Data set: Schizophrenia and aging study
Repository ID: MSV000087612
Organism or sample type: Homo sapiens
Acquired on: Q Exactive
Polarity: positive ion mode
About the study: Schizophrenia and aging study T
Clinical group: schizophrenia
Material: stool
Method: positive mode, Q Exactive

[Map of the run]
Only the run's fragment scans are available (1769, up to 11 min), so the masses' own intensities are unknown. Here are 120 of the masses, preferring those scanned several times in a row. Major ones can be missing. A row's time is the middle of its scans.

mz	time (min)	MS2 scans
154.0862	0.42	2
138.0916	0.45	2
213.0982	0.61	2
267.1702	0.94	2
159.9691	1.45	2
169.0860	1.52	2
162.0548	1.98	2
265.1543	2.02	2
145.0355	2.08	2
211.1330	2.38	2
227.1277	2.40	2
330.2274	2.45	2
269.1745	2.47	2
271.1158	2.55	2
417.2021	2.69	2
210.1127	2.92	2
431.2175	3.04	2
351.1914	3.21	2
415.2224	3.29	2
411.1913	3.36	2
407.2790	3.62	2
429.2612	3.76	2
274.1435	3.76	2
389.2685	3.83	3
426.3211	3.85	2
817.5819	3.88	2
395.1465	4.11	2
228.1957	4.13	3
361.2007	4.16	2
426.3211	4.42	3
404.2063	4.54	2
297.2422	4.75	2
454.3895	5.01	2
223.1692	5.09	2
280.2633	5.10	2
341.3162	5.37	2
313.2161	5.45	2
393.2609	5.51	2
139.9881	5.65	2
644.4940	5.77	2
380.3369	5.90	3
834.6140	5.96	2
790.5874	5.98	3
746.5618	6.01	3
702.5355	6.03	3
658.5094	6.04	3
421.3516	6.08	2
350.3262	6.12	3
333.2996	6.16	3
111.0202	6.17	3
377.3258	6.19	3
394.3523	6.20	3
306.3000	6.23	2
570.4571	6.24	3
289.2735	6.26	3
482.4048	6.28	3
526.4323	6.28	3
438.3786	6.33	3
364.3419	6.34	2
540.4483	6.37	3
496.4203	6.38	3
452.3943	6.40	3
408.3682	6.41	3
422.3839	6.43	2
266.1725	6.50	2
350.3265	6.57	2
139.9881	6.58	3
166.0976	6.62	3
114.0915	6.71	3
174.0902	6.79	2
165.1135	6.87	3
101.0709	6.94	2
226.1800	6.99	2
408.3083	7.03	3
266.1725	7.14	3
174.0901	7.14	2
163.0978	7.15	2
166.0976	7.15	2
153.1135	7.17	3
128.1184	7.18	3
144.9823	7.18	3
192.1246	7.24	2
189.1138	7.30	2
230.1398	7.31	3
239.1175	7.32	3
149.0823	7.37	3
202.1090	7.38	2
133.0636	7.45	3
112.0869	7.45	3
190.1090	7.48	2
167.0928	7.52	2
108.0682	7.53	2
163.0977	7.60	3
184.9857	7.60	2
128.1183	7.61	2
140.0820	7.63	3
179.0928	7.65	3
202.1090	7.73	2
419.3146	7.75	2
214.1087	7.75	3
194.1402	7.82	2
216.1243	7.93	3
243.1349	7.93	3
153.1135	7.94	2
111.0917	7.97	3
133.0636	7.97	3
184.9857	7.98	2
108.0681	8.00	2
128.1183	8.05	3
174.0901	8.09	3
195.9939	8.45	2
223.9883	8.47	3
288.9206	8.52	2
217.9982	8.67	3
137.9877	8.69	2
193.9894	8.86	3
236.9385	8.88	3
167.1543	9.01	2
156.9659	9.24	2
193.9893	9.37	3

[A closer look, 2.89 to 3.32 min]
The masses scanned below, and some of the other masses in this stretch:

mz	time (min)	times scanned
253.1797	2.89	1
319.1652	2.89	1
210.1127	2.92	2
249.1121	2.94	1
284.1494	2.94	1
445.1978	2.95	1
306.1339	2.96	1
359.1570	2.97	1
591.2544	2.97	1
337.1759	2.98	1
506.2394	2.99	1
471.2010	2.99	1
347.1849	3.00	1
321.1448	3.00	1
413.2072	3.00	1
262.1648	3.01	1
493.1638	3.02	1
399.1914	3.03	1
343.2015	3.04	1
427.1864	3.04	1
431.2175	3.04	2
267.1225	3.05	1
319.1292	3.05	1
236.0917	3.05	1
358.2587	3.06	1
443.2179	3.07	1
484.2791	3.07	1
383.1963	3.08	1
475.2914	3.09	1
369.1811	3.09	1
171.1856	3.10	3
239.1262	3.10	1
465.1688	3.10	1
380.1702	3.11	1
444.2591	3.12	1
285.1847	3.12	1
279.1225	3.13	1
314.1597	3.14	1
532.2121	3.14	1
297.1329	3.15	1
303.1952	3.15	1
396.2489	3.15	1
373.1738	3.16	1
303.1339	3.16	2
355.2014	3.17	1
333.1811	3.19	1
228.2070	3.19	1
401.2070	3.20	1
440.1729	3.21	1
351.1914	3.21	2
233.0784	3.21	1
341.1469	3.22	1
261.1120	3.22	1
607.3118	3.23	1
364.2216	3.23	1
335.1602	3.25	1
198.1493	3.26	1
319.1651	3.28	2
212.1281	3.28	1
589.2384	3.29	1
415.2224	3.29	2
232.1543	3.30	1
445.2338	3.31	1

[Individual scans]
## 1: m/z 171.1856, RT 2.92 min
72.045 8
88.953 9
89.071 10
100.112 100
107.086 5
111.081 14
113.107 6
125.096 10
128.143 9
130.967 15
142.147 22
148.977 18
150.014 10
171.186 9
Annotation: C10H23N2+; most likely C10H22N2 as [M+H]+. No structure assigned. Estimated probability 0.85.
Peak formulas, by exact mass:
- 171.186 C10H23N2+ precursor
- 128.143 C8H18N+ loss of C2H5N
- 113.107 C6H13N2+ loss of C4H10
- 100.112 C6H14N+ loss of C4H9N

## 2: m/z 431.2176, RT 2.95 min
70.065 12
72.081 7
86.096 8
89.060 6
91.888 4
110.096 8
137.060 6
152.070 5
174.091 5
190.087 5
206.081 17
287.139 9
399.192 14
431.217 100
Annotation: Best ion formula, uncertain: C23H31N2O6+. Estimated probability 0.55.
Peak formulas, by exact mass:
- 431.217 C23H31N2O6+ precursor
- 399.192 C22H27N2O5+ loss of CH4O
- 287.139 C16H19N2O3+
- 206.081 C11H12NO3+
- 190.087 C11H12NO2+
- 174.091 C11H12NO+
- 152.070 C8H10NO2+
- 137.060 C8H9O2+
- 110.096 C7H12N+
- 86.096 C5H12N+
- 72.081 C4H10N+
- 70.065 C4H8N+

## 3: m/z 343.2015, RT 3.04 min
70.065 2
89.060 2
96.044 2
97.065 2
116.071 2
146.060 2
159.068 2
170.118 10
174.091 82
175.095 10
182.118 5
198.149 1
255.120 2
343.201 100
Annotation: C20H27N2O3+; most likely C20H26N2O3 as [M+H]+. No structure assigned. Estimated probability 0.96.
Peak formulas, by exact mass:
- 343.201 C20H27N2O3+ precursor
- 182.118 C10H16NO2+
- 174.091 C11H12NO+
- 170.118 C9H16NO2+

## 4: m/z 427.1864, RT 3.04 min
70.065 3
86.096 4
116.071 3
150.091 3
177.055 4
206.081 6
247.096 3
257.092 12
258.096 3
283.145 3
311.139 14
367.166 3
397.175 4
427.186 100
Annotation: Best ion formula, uncertain: C23H27N2O6+. Estimated probability 0.57.
Peak formulas, by exact mass:
- 427.186 C23H27N2O6+ precursor
- 367.166 C21H23N2O4+ loss of C2H4O2
- 311.139 C18H19N2O3+
- 283.145 C17H19N2O2+
- 257.092 C14H13N2O3+
- 247.096 C14H15O4+
- 206.081 C11H12NO3+
- 177.055 C10H9O3+
- 150.091 C9H12NO+
- 116.071 C5H10NO2+
- 86.096 C5H12N+
- 70.065 C4H8N+

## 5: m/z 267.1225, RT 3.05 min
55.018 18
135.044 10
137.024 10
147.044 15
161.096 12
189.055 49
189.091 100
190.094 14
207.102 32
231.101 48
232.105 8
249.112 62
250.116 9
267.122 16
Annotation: The ion is C14H19O5+. Estimated probability 0.99.
Peak formulas, by exact mass:
- 267.122 C14H19O5+ precursor
- 249.112 C14H17O4+ loss of H2O
- 231.101 C14H15O3+ loss of 2 H2O
- 207.102 C12H15O3+ loss of C2H4O2
- 189.091 C12H13O2+ loss of C2H6O3
- 189.055 C11H9O3+
- 161.096 C11H13O+
- 147.044 C9H7O2+
- 137.024 C7H5O3+
- 135.044 C8H7O2+
- 55.018 C3H3O+

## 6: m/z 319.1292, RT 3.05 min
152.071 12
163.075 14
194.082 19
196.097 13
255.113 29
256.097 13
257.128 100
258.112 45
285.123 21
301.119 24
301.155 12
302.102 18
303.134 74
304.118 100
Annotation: Best ion formula, uncertain: C16H19N2O5+. Estimated probability 0.56.
Peak formulas, by exact mass:
- 302.102 C16H16NO5+ loss of NH3
- 301.119 C16H17N2O4+ loss of H2O
- 258.112 C15H16NO3+ loss of CH3NO2
- 257.128 C15H17N2O2+ loss of CH2O3
- 256.097 C15H14NO3+ loss of CH5NO2
- 255.113 C15H15N2O2+ loss of CH2O2 + H2O
- 196.097 C10H14NO3+
- 194.082 C10H12NO3+
- 163.075 C10H11O2+
- 152.071 C8H10NO2+

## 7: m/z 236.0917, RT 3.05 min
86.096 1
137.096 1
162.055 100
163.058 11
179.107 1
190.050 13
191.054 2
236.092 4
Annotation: C12H14NO4+; most likely C12H13NO4 as [M+H]+. No structure assigned. Estimated probability 0.93.
Structure candidates for C12H13NO4 [M+H]+, most likely first:
- 0.11 CCOC(=O)CC1C(=O)Nc2ccc(O)cc21 (in silico)
- 0.89 other
Peak formulas, by exact mass:
- 236.092 C12H14NO4+ precursor
- 190.050 C10H8NO3+ loss of C2H6O
- 162.055 C9H8NO2+ loss of C3H6O2

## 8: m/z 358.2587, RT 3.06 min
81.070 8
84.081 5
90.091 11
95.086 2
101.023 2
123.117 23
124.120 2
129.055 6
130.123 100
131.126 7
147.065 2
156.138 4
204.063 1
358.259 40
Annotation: C19H36NO5+; most likely C19H35NO5 as [M+H]+. No structure assigned. Estimated probability 0.83.
Peak formulas, by exact mass:
- 358.259 C19H36NO5+ precursor
- 156.138 C9H18NO+
- 130.123 C7H16NO+
- 129.055 C6H9O3+
- 123.117 C9H15+
- 90.091 C4H12NO+
- 84.081 C5H10N+
- 81.070 C6H9+

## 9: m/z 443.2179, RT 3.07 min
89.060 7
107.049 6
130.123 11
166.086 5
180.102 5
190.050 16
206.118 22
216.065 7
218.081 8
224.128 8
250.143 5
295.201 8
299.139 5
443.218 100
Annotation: Best ion formula, uncertain: C24H31N2O6+. A better scan would help confirm this. Estimated probability 0.79.
Peak formulas, by exact mass:
- 443.218 C24H31N2O6+ precursor
- 299.139 C17H19N2O3+
- 295.201 C16H27N2O3+
- 250.143 C14H20NO3+
- 224.128 C12H18NO3+
- 218.081 C12H12NO3+
- 216.065 C12H10NO3+
- 206.118 C12H16NO2+
- 190.050 C10H8NO3+
- 180.102 C10H14NO2+
- 166.086 C9H12NO2+
- 130.123 C7H16NO+
- 107.049 C7H7O+

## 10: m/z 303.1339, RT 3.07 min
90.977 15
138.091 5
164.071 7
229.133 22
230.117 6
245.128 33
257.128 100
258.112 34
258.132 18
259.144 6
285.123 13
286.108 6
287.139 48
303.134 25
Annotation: The ion is C16H19N2O4+. Estimated probability 0.99.
Peak formulas, by exact mass:
- 303.134 C16H19N2O4+ precursor
- 286.108 C16H16NO4+ loss of NH3
- 285.123 C16H17N2O3+ loss of H2O
- 259.144 C15H19N2O2+ loss of CO2
- 258.112 C15H16NO3+ loss of CH3NO
- 257.128 C15H17N2O2+ loss of CH2O2
- 245.128 C14H17N2O2+ loss of C2H2O2
- 230.117 C14H16NO2+ loss of C2H3NO2
- 229.133 C14H17N2O+ loss of C2H2O3
- 164.071 C9H10NO2+
- 138.091 C8H12NO+

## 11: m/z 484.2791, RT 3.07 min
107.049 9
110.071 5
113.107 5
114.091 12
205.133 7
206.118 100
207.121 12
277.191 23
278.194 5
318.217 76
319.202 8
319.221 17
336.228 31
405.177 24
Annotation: Tentatively CC(=O)NCCCCN(CCCNC(=O)CCc1ccc(O)cc1)C(=O)CCc1ccc(O)cc1 (C27H37N3O5, [M+H]+). Estimated probability 0.65.
Structure candidates for C27H37N3O5 [M+H]+, most likely first:
- 0.65 CC(=O)NCCCCN(CCCNC(=O)CCc1ccc(O)cc1)C(=O)CCc1ccc(O)cc1
- 0.35 other
Peak formulas, by exact mass:
- 336.228 C18H30N3O3+
- 319.202 C18H27N2O3+
- 318.217 C18H28N3O2+
- 277.191 C16H25N2O2+
- 206.118 C12H16NO2+
- 205.133 C12H17N2O+
- 114.091 C6H12NO+
- 113.107 C6H13N2+
- 110.071 C5H8N3+
- 107.049 C7H7O+

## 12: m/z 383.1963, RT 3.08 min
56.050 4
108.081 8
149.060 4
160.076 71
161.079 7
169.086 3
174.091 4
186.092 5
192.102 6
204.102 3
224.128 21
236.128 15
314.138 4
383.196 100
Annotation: [M+H]+ of C22H26N2O4; a weak lead is C=CC1CN2CCc3c([nH]c4cccc(O)c34)C2CC1C(=COC)C(=O)OC or something close to it. Estimated probability 0.50.
Structure candidates for C22H26N2O4 [M+H]+, most likely first:
- 0.08 C=CC1CN2CCc3c([nH]c4cccc(O)c34)C2CC1C(=COC)C(=O)OC
- 0.03 C=CC1CN2CCc3c([nH]c4cc(O)ccc34)C2CC1C(=COC)C(=O)OC
- 0.89 other
Peak formulas, by exact mass:
- 383.196 C22H27N2O4+ precursor
- 314.138 C18H20NO4+ loss of C4H7N
- 236.128 C13H18NO3+
- 224.128 C12H18NO3+
- 204.102 C12H14NO2+
- 192.102 C11H14NO2+
- 186.092 C12H12NO+
- 174.091 C11H12NO+
- 169.086 C9H13O3+
- 160.076 C10H10NO+
- 149.060 C9H9O2+
- 108.081 C7H10N+
- 56.050 C3H6N+

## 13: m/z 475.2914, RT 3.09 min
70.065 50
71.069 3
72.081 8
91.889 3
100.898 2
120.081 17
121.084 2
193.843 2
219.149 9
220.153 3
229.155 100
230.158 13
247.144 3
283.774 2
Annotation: The ion is C25H39N4O5+. Estimated probability 1.00.
Peak formulas, by exact mass:
- 229.155 C11H21N2O3+
- 219.149 C13H19N2O+
- 120.081 C8H10N+
- 72.081 C4H10N+
- 70.065 C4H8N+

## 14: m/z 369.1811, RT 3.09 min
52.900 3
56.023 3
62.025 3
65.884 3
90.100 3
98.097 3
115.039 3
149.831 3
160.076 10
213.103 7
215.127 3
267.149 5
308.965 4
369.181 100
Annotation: Best ion formula, uncertain: C21H25N2O4+. Estimated probability 0.89.
Structure candidates for C21H24N2O4 [M+H]+, most likely first:
- 0.13 18,19-dehydrocorynoxinic acid B, C=CC1CN2CCC3(C(=O)Nc4ccccc43)C2CC1C(=COC)C(=O)O
- 0.09 Mitraphylline, COC(=O)C1=COC(C)C2CN3CCC4(C(=O)Nc5ccccc54)C3CC12
- 0.78 other
Peak formulas, by exact mass:
- 369.181 C21H25N2O4+ precursor
- 267.149 C17H19N2O+
- 213.103 C13H13N2O+
- 160.076 C10H10NO+
- 115.039 C5H7O3+
- 98.097 C6H12N+

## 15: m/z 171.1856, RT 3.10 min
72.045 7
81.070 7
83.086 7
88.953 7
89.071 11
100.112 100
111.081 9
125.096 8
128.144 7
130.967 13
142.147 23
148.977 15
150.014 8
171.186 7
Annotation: C10H23N2+; most likely C10H22N2 as [M+H]+. No structure assigned. Estimated probability 0.86.
Structure candidates for C10H22N2 [M+H]+, most likely first:
- 0.17 N,N,N',N'-tetraethylethene-1,2-diamine, CCN(C=CN(CC)CC)CC
- 0.83 other
Peak formulas, by exact mass:
- 171.186 C10H23N2+ precursor
- 128.144 C8H18N+ loss of C2H5N
- 100.112 C6H14N+ loss of C4H9N
- 83.086 C6H11+ loss of C4H12N2
- 81.070 C6H9+

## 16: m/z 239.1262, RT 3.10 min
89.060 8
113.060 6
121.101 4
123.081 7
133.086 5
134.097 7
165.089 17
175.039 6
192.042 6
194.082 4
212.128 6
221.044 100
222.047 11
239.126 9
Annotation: Small ions: 134.097 C9H12N+, 123.081 C8H11O+, 113.060 C6H9O2+, 89.060 C4H9O2+. No confident formula. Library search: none.

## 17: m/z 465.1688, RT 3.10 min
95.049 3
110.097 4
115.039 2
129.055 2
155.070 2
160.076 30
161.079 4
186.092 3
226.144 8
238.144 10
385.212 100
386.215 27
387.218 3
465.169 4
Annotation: Precursor loses SO3 to 385.212. Formula candidates: C22H29N2O7S+ 0.54. The first would be C22H28N2O7S as [M+H]+. Under C22H29N2O7S+: peaks explained: 385.212 C22H29N2O4+, 238.144 C13H20NO3+, 226.144 C12H20NO3+, 160.076 C10H10NO+, 110.097 C7H12N+. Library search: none.

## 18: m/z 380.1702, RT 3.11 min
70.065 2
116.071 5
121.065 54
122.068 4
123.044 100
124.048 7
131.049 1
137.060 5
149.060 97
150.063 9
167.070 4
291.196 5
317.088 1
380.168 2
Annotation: C19H26NO7+; most likely C19H22O7 as [M+NH4]+. No structure assigned. Estimated probability 0.97.
Peak formulas, by exact mass:
- 380.168 C19H26NO7+ precursor
- 167.070 C9H11O3+
- 149.060 C9H9O2+
- 137.060 C8H9O2+
- 123.044 C7H7O2+
- 121.065 C8H9O+

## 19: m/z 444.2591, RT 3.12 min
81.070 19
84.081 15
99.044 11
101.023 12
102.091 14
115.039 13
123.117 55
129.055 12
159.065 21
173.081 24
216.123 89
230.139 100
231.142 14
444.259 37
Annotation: Best ion formula, uncertain: C22H38NO8+. Estimated probability 0.69.
Structure candidates for C22H37NO8 [M+H]+, most likely first:
- 0.12 CCOC(=O)CCC(=O)OCCN1C(C)(C)CC(OC(=O)CCC(=O)OC)CC1(C)C (in silico)
- 0.88 other
Peak formulas, by exact mass:
- 444.259 C22H38NO8+ precursor
- 230.139 C11H20NO4+
- 216.123 C10H18NO4+
- 173.081 C8H13O4+
- 159.065 C7H11O4+
- 129.055 C6H9O3+
- 123.117 C9H15+
- 115.039 C5H7O3+
- 102.091 C5H12NO+
- 101.023 C4H5O3+
- 99.044 C5H7O2+
- 84.081 C5H10N+
- 81.070 C6H9+

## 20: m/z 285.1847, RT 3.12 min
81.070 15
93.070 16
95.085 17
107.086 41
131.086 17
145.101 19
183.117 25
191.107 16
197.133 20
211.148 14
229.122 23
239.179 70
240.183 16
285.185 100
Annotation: The ion is C19H25O2+. Estimated probability 1.00.
Peak formulas, by exact mass:
- 285.185 C19H25O2+ precursor
- 239.179 C18H23+ loss of CH2O2
- 229.122 C15H17O2+ loss of C4H8
- 211.148 C16H19+ loss of C3H6O2
- 197.133 C15H17+ loss of C4H8O2
- 191.107 C12H15O2+ loss of C7H10
- 183.117 C14H15+
- 145.101 C11H13+
- 131.086 C10H11+
- 107.086 C8H11+
- 95.085 C7H11+
- 93.070 C7H9+
- 81.070 C6H9+

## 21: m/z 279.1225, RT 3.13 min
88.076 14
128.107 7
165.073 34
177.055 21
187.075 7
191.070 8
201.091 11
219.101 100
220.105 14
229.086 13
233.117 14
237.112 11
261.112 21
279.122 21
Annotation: The ion is C15H19O5+. Estimated probability 1.00.
Peak formulas, by exact mass:
- 279.122 C15H19O5+ precursor
- 261.112 C15H17O4+ loss of H2O
- 237.112 C13H17O4+ loss of C2H2O
- 233.117 C14H17O3+ loss of CH2O2
- 229.086 C14H13O3+
- 219.101 C13H15O3+ loss of C2H4O2
- 201.091 C13H13O2+ loss of C2H6O3
- 191.070 C11H11O3+ loss of C4H8O2
- 187.075 C12H11O2+ loss of C3H8O3
- 177.055 C10H9O3+

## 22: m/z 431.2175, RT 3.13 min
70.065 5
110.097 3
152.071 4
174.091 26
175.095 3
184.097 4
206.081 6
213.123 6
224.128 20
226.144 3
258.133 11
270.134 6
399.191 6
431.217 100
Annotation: C23H31N2O6+; most likely C23H30N2O6 as [M+H]+. No structure assigned. Estimated probability 0.98.
Structure candidates for C23H30N2O6 [M+H]+, most likely first:
- 0.19 CCC1CN2CCC3(OO)C(=Nc4cccc(OC)c43)C2CC1C(=COC)C(=O)OC
- 0.06 COC(=O)C1C2CC3c4[nH]c5cc(OC)ccc5c4CCN3CC2C(O)C(O)C1OC (in silico)
- 0.75 other
Peak formulas, by exact mass:
- 431.217 C23H31N2O6+ precursor
- 399.191 C22H27N2O5+ loss of CH4O
- 270.134 C13H20NO5+
- 258.133 C12H20NO5+
- 226.144 C12H20NO3+
- 224.128 C12H18NO3+
- 213.123 C10H17N2O3+
- 206.081 C11H12NO3+
- 184.097 C9H14NO3+
- 174.091 C11H12NO+
- 152.071 C8H10NO2+
- 110.097 C7H12N+
- 70.065 C4H8N+

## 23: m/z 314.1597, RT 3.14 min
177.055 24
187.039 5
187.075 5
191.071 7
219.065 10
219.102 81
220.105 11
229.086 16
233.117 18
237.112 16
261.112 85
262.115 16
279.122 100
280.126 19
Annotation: C15H24NO6+; most likely C15H20O6 as [M+NH4]+. No structure assigned. Estimated probability 0.98.
Peak formulas, by exact mass:
- 279.122 C15H19O5+ loss of H2O + NH3
- 261.112 C15H17O4+ loss of 2 H2O + NH3
- 237.112 C13H17O4+ loss of C2H7NO2
- 233.117 C14H17O3+
- 229.086 C14H13O3+
- 219.102 C13H15O3+
- 219.065 C12H11O4+
- 187.075 C12H11O2+

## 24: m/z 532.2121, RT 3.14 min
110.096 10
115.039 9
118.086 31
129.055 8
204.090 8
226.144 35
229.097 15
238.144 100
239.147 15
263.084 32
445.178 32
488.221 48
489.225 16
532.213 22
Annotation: Small ions: 129.055 C6H9O3+, 118.086 C5H12NO2+, 115.039 C5H7O3+, 110.096 C7H12N+. No confident formula. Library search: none.

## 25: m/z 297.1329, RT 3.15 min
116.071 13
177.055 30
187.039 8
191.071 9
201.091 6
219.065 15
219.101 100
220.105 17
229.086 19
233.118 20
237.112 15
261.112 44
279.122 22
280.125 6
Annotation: Appears at about the same time as scan 23, and together they fit one molecule, C15H20O6, as [M+NH4]+ there and [M+H]+ here. That would make the ion C15H21O6+.
Peak formulas, by exact mass:
- 279.122 C15H19O5+ loss of H2O
- 261.112 C15H17O4+ loss of 2 H2O
- 237.112 C13H17O4+ loss of C2H4O2
- 233.118 C14H17O3+ loss of CH2O2 + H2O
- 229.086 C14H13O3+
- 219.101 C13H15O3+ loss of C2H6O3
- 219.065 C12H11O4+
- 201.091 C13H13O2+
- 191.071 C11H11O3+
- 177.055 C10H9O3+

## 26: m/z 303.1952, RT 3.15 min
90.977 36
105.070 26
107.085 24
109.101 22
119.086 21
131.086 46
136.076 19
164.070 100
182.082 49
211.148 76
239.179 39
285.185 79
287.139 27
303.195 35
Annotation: Precursor loses H2O to 285.185, CH2O2 + H2O to 239.179. Small ions: 131.086 C10H11+, 119.086 C9H11+, 109.101 C8H13+, 107.085 C8H11+, 105.070 C8H9+. No confident formula. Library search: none.

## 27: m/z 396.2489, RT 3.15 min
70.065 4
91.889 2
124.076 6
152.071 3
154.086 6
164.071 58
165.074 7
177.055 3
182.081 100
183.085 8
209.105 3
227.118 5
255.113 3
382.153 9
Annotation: Small ions: 154.086 C8H12NO2+, 124.076 C7H10NO+. Formula candidates: C20H34N3O5+ 0.42. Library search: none.

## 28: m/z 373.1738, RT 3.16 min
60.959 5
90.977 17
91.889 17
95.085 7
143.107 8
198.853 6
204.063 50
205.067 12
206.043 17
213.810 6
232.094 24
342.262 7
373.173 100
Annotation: Small ions: 143.107 C8H15O2+, 95.085 C7H11+. No confident formula. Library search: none.

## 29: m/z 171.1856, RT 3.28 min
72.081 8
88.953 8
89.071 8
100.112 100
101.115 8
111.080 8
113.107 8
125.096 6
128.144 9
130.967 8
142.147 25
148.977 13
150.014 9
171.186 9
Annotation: C10H23N2+; most likely C10H22N2 as [M+H]+. No structure assigned. Estimated probability 0.87.
Structure candidates for C10H22N2 [M+H]+, most likely first:
- 0.17 N,N,N',N'-tetraethylethene-1,2-diamine, CCN(C=CN(CC)CC)CC
- 0.83 other
Peak formulas, by exact mass:
- 171.186 C10H23N2+ precursor
- 128.144 C8H18N+ loss of C2H5N
- 113.107 C6H13N2+ loss of C4H10
- 100.112 C6H14N+ loss of C4H9N
- 72.081 C4H10N+ loss of C6H13N

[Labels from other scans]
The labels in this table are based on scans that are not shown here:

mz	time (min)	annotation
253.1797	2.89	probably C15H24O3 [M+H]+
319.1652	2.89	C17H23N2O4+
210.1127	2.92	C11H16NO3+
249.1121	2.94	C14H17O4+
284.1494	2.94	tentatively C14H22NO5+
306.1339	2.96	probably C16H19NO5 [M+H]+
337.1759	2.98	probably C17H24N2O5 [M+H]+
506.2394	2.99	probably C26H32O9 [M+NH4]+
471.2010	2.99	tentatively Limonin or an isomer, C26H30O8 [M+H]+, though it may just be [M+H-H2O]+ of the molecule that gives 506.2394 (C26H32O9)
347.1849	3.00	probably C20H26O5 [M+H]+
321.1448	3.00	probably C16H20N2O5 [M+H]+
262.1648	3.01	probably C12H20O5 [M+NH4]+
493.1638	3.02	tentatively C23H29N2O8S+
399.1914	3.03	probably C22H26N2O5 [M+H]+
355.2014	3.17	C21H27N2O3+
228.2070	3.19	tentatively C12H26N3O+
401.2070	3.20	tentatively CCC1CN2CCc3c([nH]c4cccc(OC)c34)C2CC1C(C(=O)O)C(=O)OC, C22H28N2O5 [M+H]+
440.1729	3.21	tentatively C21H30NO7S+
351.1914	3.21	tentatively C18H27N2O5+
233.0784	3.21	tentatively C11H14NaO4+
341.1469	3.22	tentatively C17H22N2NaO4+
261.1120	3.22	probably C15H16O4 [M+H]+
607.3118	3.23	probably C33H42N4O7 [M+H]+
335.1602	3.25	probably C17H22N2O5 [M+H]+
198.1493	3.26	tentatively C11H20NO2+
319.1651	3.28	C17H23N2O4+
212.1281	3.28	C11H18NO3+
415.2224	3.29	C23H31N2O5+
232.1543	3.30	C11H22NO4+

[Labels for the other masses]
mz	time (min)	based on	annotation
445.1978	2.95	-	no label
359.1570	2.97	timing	probably [M+Na]+ of the molecule that gives 337.1759 (C17H24N2O5)
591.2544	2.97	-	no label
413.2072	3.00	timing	probably [M+H-H2O]+ of the molecule that gives 431.2175 (C23H30N2O6)
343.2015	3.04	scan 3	probably C20H26N2O3 [M+H]+
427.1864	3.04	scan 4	tentatively C23H27N2O6+
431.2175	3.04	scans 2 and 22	probably C23H30N2O6 [M+H]+
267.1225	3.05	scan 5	C14H19O5+
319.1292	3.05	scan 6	tentatively C16H19N2O5+
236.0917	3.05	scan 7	probably C12H13NO4 [M+H]+
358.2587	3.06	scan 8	probably C19H35NO5 [M+H]+
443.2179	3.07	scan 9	tentatively C24H31N2O6+
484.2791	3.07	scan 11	tentatively CC(=O)NCCCCN(CCCNC(=O)CCc1ccc(O)cc1)C(=O)CCc1ccc(O)cc1, C27H37N3O5 [M+H]+
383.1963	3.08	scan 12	tentatively C=CC1CN2CCc3c([nH]c4cccc(O)c34)C2CC1C(=COC)C(=O)OC or an isomer, C22H26N2O4 [M+H]+
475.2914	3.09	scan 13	C25H39N4O5+
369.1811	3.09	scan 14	tentatively C21H25N2O4+
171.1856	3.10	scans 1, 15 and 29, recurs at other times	probably C10H22N2 [M+H]+ (perhaps background, or a peak's tail)
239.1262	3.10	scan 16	no label
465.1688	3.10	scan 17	no label
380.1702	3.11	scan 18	probably C19H22O7 [M+NH4]+
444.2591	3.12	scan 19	tentatively C22H38NO8+
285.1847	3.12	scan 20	C19H25O2+
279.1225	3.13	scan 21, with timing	probably [M+H-H2O]+ of the molecule that gives 297.1329 (C15H20O6)
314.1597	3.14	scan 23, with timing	probably [M+NH4]+ of the molecule that gives 297.1329 (C15H20O6)
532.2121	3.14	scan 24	no label
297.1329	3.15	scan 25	probably C15H20O6 [M+H]+
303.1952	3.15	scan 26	no label
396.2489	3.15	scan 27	no label
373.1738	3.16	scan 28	no label
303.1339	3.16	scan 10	C16H19N2O4+
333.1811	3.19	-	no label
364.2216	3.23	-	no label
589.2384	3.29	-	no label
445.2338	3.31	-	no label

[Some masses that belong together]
- At 2.98 min, 2 masses probably come from one molecule, C17H24N2O5: 337.1759 [M+H]+ and 359.1570 [M+Na]+.
- At 3.04 min, 2 masses probably come from one molecule, C23H30N2O6: 431.2175 [M+H]+ and 413.2072 [M+H-H2O]+.
- At 3.15 min, 3 masses probably come from one molecule, C15H20O6: 297.1329 [M+H]+, 314.1597 [M+NH4]+ and 279.1225 [M+H-H2O]+.